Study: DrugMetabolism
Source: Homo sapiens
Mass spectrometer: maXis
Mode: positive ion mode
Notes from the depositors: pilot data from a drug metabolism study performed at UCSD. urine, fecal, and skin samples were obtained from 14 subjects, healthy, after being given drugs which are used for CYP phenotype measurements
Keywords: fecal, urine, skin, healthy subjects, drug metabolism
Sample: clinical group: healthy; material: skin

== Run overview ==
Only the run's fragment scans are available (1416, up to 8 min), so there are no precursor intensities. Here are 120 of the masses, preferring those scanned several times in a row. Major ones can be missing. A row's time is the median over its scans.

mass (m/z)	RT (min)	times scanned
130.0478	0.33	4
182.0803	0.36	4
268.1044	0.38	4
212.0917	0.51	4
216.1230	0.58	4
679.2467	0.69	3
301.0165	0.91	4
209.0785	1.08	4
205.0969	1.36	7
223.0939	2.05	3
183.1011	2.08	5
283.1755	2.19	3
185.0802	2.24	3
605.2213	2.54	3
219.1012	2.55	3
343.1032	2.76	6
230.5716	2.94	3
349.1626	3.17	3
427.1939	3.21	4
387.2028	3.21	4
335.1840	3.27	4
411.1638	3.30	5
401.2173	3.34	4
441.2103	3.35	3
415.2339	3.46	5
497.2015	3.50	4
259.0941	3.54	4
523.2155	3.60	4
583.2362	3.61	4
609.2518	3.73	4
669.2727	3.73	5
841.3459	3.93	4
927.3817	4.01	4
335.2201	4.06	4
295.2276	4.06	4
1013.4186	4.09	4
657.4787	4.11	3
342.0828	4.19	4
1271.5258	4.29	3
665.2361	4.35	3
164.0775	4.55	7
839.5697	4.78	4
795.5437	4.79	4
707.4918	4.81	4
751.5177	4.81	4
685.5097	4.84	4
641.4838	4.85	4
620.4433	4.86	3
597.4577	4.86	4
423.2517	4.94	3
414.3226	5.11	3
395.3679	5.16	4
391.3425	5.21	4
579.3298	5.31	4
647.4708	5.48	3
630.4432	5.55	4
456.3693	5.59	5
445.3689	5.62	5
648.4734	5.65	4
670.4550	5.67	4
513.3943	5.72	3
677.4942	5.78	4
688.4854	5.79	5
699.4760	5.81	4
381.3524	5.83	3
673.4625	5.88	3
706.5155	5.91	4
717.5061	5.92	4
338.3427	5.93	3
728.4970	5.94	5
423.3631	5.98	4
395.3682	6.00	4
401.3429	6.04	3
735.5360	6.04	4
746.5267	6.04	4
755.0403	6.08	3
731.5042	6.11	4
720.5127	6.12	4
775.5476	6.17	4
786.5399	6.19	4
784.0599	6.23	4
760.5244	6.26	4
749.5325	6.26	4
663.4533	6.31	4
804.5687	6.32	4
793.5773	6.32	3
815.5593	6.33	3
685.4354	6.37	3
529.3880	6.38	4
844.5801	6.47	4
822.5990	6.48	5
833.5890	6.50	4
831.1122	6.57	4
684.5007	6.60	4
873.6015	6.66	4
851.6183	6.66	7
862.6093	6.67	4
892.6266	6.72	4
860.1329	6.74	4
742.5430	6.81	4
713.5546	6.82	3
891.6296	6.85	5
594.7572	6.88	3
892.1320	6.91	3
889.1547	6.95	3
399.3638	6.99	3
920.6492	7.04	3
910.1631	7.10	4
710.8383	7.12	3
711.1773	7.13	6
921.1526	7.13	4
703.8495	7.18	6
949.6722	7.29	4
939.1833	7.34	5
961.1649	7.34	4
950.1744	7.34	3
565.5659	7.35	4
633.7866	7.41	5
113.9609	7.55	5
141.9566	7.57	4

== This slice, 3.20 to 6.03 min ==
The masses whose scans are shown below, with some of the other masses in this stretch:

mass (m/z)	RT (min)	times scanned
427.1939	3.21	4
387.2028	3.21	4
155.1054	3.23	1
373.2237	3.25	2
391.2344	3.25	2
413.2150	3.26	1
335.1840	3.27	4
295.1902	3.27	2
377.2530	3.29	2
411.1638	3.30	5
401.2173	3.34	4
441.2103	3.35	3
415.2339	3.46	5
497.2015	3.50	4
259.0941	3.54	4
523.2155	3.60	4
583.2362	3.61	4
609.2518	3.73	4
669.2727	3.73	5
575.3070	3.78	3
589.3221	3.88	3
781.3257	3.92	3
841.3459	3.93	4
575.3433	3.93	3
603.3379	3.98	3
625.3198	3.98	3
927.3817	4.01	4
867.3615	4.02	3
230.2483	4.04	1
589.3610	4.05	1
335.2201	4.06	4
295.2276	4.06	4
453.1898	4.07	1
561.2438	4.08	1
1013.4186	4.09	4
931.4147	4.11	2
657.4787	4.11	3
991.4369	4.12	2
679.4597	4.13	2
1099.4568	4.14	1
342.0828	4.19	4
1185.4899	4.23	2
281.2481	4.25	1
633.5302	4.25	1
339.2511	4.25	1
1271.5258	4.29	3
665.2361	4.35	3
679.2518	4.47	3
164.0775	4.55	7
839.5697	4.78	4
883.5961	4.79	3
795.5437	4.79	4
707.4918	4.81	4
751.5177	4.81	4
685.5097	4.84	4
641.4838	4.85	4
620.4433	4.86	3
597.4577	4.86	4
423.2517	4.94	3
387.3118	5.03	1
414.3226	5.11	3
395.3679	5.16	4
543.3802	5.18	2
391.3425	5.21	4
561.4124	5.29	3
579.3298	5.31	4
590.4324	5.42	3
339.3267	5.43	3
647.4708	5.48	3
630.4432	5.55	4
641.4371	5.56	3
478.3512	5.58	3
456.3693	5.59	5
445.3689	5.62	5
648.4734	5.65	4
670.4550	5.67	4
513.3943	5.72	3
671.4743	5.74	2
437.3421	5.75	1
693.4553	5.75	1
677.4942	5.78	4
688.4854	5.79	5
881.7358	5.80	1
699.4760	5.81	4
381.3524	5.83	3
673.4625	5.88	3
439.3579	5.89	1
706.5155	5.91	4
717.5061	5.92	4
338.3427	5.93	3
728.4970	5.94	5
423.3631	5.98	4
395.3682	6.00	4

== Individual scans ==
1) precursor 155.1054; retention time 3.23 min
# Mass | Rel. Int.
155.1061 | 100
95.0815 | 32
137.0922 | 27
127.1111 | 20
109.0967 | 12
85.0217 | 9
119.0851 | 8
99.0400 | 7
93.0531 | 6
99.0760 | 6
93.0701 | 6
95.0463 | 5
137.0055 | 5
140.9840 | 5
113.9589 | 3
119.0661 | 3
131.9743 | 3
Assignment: The ion is C9H15O2+. A better scan would help confirm this.

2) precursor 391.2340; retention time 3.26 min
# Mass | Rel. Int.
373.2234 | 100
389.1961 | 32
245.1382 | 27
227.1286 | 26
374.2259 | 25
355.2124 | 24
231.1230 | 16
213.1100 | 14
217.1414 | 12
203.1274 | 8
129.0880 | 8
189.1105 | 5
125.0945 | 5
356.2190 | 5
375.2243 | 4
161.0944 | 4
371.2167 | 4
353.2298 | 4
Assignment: Best ion formula, uncertain: C19H35O8+.
Assigned peaks:
  373.2234 = C19H33O7+ loss of H2O
  355.2124 = C19H31O6+ loss of 2 H2O
  245.1382 = C12H21O5+
  231.1230 = C11H19O5+
  227.1286 = C12H19O4+
  217.1414 = C11H21O4+
  213.1100 = C11H17O4+
  203.1274 = C10H19O4+
  189.1105 = C9H17O4+
  161.0944 = C11H13O+
  125.0945 = C8H13O+

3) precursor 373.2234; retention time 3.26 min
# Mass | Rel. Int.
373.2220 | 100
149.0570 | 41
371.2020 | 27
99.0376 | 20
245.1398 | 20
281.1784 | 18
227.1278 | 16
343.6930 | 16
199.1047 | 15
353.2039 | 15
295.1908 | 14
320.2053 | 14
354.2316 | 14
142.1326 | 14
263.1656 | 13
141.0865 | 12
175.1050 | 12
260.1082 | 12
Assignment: Best ion formula, uncertain: C19H33O7+. Another ion of the same compound would help confirm this. Much of the strong signal is not assigned to this ion.

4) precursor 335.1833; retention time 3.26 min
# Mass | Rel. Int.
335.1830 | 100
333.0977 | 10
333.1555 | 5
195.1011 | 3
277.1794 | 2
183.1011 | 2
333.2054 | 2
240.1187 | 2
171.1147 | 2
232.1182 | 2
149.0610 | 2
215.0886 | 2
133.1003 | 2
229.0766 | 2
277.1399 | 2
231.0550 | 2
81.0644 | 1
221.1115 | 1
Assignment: Best ion formula, uncertain: C17H28NaO5+. Another ion of the same compound would help confirm this.

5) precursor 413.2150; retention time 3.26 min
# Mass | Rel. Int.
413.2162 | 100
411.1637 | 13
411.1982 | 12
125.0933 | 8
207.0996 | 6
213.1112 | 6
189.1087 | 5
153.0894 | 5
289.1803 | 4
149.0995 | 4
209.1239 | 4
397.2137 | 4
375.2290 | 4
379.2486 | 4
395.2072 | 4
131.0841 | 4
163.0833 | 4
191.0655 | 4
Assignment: The ion is C19H34NaO8+. Another ion of the same compound would help confirm this.

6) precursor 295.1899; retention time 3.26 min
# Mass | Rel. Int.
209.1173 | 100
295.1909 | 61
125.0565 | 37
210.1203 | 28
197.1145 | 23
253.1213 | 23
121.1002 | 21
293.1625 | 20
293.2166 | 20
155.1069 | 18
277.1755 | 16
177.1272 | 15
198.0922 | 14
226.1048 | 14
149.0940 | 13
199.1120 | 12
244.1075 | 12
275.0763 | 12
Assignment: Best ion formula, uncertain: C17H27O4+.

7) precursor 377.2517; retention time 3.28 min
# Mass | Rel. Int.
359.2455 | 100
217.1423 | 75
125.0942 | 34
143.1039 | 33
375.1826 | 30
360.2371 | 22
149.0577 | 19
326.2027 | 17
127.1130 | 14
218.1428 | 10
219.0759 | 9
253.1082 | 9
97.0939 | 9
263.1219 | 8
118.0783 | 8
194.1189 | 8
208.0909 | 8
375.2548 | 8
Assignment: The ion is C19H37O7+. A better scan would help confirm this.

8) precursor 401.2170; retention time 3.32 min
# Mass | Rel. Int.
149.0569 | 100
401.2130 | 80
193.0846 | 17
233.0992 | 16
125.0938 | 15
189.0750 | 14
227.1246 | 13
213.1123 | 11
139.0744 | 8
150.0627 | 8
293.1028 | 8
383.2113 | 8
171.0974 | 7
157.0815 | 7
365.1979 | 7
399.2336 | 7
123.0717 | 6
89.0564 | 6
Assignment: Best ion formula, uncertain: C20H33O8+. Another ion of the same compound would help confirm this.

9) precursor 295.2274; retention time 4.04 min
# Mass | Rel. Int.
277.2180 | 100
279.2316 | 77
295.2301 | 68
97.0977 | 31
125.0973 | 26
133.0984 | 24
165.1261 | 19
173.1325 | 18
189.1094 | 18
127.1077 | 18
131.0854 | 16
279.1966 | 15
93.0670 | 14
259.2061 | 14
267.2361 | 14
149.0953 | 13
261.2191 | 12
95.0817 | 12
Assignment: Mass differences fit H2O to 277.2180, 2 H2O to 259.2061.

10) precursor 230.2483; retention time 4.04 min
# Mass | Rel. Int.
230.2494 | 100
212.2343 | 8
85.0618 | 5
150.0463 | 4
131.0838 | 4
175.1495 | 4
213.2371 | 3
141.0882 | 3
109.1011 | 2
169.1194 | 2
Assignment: Best ion formula, uncertain: C14H32NO+.

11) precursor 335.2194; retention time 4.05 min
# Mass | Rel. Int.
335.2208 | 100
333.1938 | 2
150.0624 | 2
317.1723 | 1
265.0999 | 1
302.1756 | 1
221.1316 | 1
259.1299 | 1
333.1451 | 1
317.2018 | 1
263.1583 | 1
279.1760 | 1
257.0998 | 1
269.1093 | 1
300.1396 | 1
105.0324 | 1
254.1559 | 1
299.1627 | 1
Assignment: Best ion formula, uncertain: C18H32NaO4+. A better scan would help confirm this.

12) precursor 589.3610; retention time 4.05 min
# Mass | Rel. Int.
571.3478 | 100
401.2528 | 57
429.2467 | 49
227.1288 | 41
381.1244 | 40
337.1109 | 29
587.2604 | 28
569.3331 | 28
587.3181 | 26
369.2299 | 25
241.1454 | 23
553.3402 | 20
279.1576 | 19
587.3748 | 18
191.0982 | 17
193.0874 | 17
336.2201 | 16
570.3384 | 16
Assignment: Mass differences fit H2O to 571.3478, 2 H2O to 553.3402.

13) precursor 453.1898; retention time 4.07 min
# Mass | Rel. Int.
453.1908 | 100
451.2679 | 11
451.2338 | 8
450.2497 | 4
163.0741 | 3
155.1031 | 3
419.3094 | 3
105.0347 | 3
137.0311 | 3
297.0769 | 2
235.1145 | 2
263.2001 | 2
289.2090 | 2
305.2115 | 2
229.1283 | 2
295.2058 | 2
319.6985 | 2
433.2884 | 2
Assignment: Best ion formula, uncertain: C24H30NaO7+. Another ion of the same compound would help confirm this.

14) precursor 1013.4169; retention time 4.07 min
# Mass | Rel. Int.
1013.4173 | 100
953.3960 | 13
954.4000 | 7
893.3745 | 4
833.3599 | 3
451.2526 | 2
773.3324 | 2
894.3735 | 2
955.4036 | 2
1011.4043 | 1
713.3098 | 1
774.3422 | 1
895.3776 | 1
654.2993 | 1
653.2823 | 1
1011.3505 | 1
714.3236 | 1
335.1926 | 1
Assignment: Best ion formula, uncertain: C46H70NaO23+. A better scan would help confirm this. (p = 0.72)

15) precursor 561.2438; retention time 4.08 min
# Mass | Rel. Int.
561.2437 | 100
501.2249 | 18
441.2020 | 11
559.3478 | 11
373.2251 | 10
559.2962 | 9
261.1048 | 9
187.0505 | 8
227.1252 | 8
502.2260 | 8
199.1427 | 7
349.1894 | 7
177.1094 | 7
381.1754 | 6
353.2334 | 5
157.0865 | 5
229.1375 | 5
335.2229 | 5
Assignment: Mass differences fit C2H4O2 to 501.2249, C6H12O6 to 381.1754.

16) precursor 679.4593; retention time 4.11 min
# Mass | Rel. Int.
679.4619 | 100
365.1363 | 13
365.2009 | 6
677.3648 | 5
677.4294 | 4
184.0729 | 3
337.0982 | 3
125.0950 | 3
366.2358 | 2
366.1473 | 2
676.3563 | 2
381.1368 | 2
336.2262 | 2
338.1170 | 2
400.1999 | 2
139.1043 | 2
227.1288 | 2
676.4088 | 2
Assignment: Best ion formula, uncertain: C33H68NaO12+. Another ion of the same compound would help confirm this.

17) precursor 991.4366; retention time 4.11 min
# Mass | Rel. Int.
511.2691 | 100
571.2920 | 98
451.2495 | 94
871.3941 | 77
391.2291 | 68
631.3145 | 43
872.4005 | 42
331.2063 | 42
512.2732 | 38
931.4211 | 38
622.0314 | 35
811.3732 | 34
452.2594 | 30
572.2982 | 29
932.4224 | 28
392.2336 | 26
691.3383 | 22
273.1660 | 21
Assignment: Best ion formula, uncertain: C46H71O23+. Another ion of the same compound would help confirm this. (p = 0.68).
Assigned peaks:
  931.4211 = C44H67O21+ loss of C2H4O2
  871.3941 = C42H63O19+
  811.3732 = C40H59O17+
  691.3383 = C29H55O18+
  331.2063 = C24H27O+
  273.1660 = C14H25O5+

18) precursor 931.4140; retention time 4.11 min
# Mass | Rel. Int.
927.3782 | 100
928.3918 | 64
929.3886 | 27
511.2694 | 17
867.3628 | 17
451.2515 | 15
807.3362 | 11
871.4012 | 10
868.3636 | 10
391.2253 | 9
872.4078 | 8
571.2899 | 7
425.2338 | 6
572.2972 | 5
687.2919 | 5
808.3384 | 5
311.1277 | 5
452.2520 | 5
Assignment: Best ion formula, uncertain: C44H67O21+. Another ion of the same compound would help confirm this. Much of the strong signal is not assigned to this ion.

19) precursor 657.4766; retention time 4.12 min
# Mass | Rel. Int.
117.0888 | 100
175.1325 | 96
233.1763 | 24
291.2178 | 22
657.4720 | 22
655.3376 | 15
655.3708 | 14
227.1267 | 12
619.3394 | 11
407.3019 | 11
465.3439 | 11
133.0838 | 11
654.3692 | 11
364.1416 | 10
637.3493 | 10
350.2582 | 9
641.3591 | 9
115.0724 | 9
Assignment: Likely PPG (11), CC(O)COC(C)COC(C)COC(C)COC(C)COC(C)COC(C)COC(C)COC(C)COC(C)COC(C)CO (C33H68O12, [M+H]+). (p = 0.85). Likely class: Organooxygen compounds.
Assigned peaks:
  657.4720 = C33H69O12+ precursor
  465.3439 = C24H49O8+
  407.3019 = C21H43O7+
  291.2178 = C15H31O5+
  227.1267 = C12H19O4+
  175.1325 = C9H19O3+
  133.0838 = C6H13O3+
  117.0888 = C6H13O2+
Structure candidates for C33H68O12 [M+H]+, most likely first:
  PPG (11), CC(O)COC(C)COC(C)COC(C)COC(C)COC(C)COC(C)COC(C)COC(C)COC(C)COC(C)CO (0.85)
  other (0.15)

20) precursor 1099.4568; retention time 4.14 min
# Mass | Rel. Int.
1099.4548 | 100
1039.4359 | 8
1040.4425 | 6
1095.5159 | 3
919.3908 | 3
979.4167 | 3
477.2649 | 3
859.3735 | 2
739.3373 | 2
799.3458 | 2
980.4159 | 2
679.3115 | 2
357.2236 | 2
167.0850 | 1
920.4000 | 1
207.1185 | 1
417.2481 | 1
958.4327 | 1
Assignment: Mass differences fit C2H4O2 to 1039.4359, C2H8NO4P to 958.4327, C6H12O6 to 919.3908.

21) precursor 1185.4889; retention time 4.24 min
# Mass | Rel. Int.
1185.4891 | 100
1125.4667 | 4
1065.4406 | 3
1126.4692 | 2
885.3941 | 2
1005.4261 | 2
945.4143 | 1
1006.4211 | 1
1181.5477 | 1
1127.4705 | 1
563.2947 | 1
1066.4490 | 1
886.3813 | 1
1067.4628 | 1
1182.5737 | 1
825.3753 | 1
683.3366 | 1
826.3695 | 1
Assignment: Mass differences fit C2H4O2 to 1125.4667, C6H12O6 to 1005.4261.

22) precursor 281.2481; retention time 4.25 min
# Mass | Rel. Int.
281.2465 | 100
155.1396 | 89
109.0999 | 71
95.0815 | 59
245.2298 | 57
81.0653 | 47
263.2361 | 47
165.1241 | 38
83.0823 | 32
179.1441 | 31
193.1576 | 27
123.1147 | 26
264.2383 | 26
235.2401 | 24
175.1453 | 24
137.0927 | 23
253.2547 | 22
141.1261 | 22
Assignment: The ion is C18H33O2+. A better scan would help confirm this. Much of the strong signal is not assigned to this ion.

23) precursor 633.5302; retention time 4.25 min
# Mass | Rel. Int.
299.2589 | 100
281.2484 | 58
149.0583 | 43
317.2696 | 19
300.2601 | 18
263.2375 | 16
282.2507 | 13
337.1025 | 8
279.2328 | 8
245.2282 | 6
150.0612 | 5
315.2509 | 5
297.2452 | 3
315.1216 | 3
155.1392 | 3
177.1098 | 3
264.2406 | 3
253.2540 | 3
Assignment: The ion is C36H73O8+. A better scan would help confirm this. (p = 0.96).
Assigned peaks:
  317.2696 = C18H37O4+
  315.2509 = C18H35O4+
  299.2589 = C18H35O3+
  281.2484 = C18H33O2+
  279.2328 = C18H31O2+
  263.2375 = C18H31O+
  149.0583 = C9H9O2+

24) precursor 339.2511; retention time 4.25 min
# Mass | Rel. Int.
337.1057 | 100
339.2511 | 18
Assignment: Best ion formula, uncertain: C18H36NaO4+. Much of the strong signal is not assigned to this ion.

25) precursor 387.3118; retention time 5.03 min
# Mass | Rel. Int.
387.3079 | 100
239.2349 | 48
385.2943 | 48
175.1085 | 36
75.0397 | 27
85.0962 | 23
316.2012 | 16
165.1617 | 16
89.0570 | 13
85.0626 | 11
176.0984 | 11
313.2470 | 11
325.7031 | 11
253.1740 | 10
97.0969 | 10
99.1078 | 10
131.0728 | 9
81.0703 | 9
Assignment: Small ions: 81.0703 C6H9+. Ranked ion formulas (unconfirmed): C23H39N4O+ 0.11.

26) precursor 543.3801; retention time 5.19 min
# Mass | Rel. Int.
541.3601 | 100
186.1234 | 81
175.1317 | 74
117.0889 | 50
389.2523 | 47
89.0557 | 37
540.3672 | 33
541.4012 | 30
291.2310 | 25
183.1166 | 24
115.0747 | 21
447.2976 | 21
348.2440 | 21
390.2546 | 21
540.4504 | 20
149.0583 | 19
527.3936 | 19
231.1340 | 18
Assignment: Ranked ion formulas (unconfirmed): C32H51N2O5+ 0.13.

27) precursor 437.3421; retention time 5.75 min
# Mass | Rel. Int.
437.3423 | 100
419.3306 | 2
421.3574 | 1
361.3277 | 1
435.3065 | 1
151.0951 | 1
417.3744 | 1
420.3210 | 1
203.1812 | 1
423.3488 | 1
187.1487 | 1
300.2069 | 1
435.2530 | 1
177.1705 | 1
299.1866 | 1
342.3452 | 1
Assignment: Best ion formula, uncertain: C30H45O2+. A better scan would help confirm this.

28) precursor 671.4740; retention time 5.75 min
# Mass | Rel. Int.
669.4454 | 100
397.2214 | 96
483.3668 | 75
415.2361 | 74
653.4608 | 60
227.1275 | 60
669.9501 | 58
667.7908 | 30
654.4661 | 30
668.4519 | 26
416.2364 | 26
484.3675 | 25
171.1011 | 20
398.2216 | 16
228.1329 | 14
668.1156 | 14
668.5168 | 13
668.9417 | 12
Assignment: The ion is C37H67O10+. A better scan would help confirm this.

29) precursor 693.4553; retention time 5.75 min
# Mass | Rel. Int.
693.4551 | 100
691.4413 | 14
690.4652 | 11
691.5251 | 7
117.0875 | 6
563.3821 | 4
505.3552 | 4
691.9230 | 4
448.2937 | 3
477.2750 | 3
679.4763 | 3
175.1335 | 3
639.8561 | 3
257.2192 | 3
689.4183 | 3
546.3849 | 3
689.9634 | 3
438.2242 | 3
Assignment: The ion is C37H66NaO10+. Another ion of the same compound would help confirm this.

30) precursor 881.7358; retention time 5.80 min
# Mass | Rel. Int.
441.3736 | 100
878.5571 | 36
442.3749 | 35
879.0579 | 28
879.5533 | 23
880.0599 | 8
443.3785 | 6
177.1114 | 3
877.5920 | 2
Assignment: Best ion formula, uncertain: C60H97O4+. (p = 0.79). Likely class: Prenol lipids.
Assigned peaks:
  441.3736 = C30H49O2+

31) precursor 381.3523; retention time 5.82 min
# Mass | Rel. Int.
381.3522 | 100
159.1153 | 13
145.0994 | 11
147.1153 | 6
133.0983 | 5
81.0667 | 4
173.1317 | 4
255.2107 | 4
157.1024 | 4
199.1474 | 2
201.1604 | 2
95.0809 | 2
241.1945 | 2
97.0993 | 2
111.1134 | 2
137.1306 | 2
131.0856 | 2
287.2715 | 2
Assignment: Likely formula C28H48O2 ([M+H-2H2O]+, ion C28H45+). (p = 0.78). Likely class: Steroids and steroid derivatives.
Assigned peaks:
  381.3522 = C28H45+ precursor
  287.2715 = C21H35+ loss of C7H10
  255.2107 = C19H27+
  241.1945 = C18H25+
  199.1474 = C15H19+
  173.1317 = C13H17+
  159.1153 = C12H15+
  147.1153 = C11H15+
  145.0994 = C11H13+
  137.1306 = C10H17+
  131.0856 = C10H11+
  97.0993 = C7H13+
Structure candidates for C28H48O2 [M+H-2H2O]+, most likely first:
  CC(C)C(C)CCC(C)C1CCC2C3C(O)C=C4CC(O)CCC4(C)C3CCC12C (0.10)
  other (0.90)

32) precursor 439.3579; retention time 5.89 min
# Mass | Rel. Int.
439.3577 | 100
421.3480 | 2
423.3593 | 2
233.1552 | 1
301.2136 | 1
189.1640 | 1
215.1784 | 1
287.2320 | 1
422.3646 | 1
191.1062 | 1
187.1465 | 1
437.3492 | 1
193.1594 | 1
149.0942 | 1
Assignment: Best ion formula, uncertain: C30H47O2+. (p = 0.77).
Assigned peaks:
  439.3577 = C30H47O2+ precursor
  421.3480 = C30H45O+ loss of H2O
  301.2136 = C20H29O2+
  215.1784 = C16H23+
  193.1594 = C13H21O+
  191.1062 = C12H15O2+
  189.1640 = C14H21+
  187.1465 = C14H19+
  149.0942 = C10H13O+

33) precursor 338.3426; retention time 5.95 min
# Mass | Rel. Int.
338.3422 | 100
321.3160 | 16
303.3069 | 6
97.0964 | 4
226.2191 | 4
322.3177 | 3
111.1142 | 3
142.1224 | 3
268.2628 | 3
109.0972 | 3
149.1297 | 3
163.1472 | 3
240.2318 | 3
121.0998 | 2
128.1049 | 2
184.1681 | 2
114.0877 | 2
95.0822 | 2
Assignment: Probably FA 22:1 amide, C22H43NO, as [M+H]+.

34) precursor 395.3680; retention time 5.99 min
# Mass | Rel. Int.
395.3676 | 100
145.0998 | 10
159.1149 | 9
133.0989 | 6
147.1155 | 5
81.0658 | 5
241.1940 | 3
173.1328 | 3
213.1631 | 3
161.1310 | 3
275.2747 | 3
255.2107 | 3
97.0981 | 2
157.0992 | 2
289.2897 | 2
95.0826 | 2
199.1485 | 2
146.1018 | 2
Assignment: Best ion formula, uncertain: C29H47+. (p = 0.88). Likely class: Steroids and steroid derivatives.
Assigned peaks:
  395.3676 = C29H47+ precursor
  289.2897 = C21H37+
  275.2747 = C20H35+
  255.2107 = C19H27+
  241.1940 = C18H25+
  213.1631 = C16H21+
  199.1485 = C15H19+
  173.1328 = C13H17+
  161.1310 = C12H17+
  159.1149 = C12H15+
  157.0992 = C12H13+
  147.1155 = C11H15+
  145.0998 = C11H13+
  133.0989 = C10H13+
Structure candidates, most likely first:
  Ikshusterol, CCC(CCC(C)C1CCC2C3C(O)C=C4CC(O)CCC4(C)C3CCC12C)C(C)C as [M+H-2H2O]+ (0.19)
  Stigmast-4-ene-3,6-diol, CCC(CCC(C)C1CCC2C3CC(O)C4=CC(O)CCC4(C)C3CCC12C)C(C)C as [M+H-2H2O]+ (0.04)
  CCC(CCC(C)C1CCC2C3C=CC4=CC=CCC4(C)C3CCC12C)C(C)C as [M+H]+ (0.04)
  other (0.73)

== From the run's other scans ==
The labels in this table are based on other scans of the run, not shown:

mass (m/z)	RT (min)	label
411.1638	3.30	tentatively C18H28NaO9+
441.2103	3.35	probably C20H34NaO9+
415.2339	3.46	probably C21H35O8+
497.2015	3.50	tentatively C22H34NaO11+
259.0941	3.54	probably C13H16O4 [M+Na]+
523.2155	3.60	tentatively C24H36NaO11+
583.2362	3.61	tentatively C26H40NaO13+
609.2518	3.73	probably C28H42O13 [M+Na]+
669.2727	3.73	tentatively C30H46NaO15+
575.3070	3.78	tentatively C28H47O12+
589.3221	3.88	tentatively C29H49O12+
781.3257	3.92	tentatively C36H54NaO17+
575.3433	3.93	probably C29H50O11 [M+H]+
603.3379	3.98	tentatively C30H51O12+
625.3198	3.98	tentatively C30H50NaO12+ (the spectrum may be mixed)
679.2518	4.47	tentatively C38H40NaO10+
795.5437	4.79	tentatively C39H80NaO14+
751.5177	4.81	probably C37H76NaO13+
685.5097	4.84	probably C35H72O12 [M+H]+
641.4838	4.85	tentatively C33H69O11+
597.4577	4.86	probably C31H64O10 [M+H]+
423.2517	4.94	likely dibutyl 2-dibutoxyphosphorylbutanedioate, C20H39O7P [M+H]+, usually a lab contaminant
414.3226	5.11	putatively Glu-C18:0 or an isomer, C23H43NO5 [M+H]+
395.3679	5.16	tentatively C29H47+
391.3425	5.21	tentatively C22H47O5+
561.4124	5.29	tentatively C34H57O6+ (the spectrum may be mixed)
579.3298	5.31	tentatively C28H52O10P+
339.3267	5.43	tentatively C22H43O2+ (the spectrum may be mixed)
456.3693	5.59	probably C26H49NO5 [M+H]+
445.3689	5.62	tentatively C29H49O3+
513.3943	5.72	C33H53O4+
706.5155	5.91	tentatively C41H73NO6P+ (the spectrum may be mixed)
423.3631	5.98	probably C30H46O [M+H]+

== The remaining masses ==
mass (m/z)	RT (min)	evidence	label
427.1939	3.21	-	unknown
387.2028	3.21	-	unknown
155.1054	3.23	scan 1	probably C9H15O2+
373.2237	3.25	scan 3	tentatively C19H33O7+ (the spectrum may be mixed)
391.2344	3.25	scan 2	tentatively C19H35O8+
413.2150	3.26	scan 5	probably C19H34NaO8+
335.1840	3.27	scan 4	tentatively C17H28NaO5+
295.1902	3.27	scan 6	tentatively C17H27O4+
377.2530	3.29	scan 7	probably C19H37O7+
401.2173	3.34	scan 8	tentatively C20H33O8+
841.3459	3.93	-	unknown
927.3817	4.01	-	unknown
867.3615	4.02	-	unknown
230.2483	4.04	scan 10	tentatively C14H32NO+
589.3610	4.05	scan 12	unknown
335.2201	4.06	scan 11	tentatively C18H32NaO4+
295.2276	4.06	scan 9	unknown
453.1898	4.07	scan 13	tentatively C24H30NaO7+
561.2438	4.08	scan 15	unknown
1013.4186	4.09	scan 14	tentatively C46H70NaO23+
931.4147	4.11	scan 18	tentatively C44H67O21+ (the spectrum may be mixed)
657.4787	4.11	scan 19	likely PPG (11), C33H68O12 [M+H]+, usually a lab contaminant
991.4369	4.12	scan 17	tentatively C46H71O23+
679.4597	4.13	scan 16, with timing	probably [M+Na]+ of the molecule that gives 657.4787 (likely PPG (11)), usually a lab contaminant
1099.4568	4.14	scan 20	unknown
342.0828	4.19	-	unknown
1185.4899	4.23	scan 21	unknown
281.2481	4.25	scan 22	probably C18H33O2+ (the spectrum may be mixed)
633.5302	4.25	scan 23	probably C36H73O8+
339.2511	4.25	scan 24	tentatively C18H36NaO4+ (the spectrum may be mixed)
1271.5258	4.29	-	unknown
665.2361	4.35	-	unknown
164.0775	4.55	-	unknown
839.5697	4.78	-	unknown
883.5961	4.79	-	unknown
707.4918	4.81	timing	probably [M+Na]+ of the molecule that gives 685.5097 (C35H72O12)
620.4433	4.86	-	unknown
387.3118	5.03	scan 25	unknown
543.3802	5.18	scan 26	unknown
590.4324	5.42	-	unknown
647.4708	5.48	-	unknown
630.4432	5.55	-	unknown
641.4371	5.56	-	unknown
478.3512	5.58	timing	probably [M+Na]+ of the molecule that gives 456.3693 (C26H49NO5)
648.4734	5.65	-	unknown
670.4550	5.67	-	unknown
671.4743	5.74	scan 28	probably C37H67O10+
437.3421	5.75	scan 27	tentatively C30H45O2+
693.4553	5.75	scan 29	probably C37H66NaO10+
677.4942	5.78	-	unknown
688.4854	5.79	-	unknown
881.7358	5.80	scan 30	tentatively C60H97O4+
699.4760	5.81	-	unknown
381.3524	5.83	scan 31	probably C28H48O2 [M+H-2H2O]+
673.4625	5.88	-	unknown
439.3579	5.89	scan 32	tentatively C30H47O2+
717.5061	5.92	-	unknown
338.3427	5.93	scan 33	likely FA 22:1 amide, C22H43NO [M+H]+, usually a lab contaminant
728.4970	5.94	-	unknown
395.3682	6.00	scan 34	tentatively C29H47+

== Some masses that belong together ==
- At 4.11 min, 2 masses probably come from one molecule, likely PPG (11) (C33H68O12), usually a lab contaminant: 657.4787 [M+H]+ and 679.4597 [M+Na]+.
- At 4.84 min, 2 masses probably come from one molecule, C35H72O12: 685.5097 [M+H]+ and 707.4918 [M+Na]+.
- At 5.59 min, 2 masses probably come from one molecule, C26H49NO5: 456.3693 [M+H]+ and 478.3512 [M+Na]+.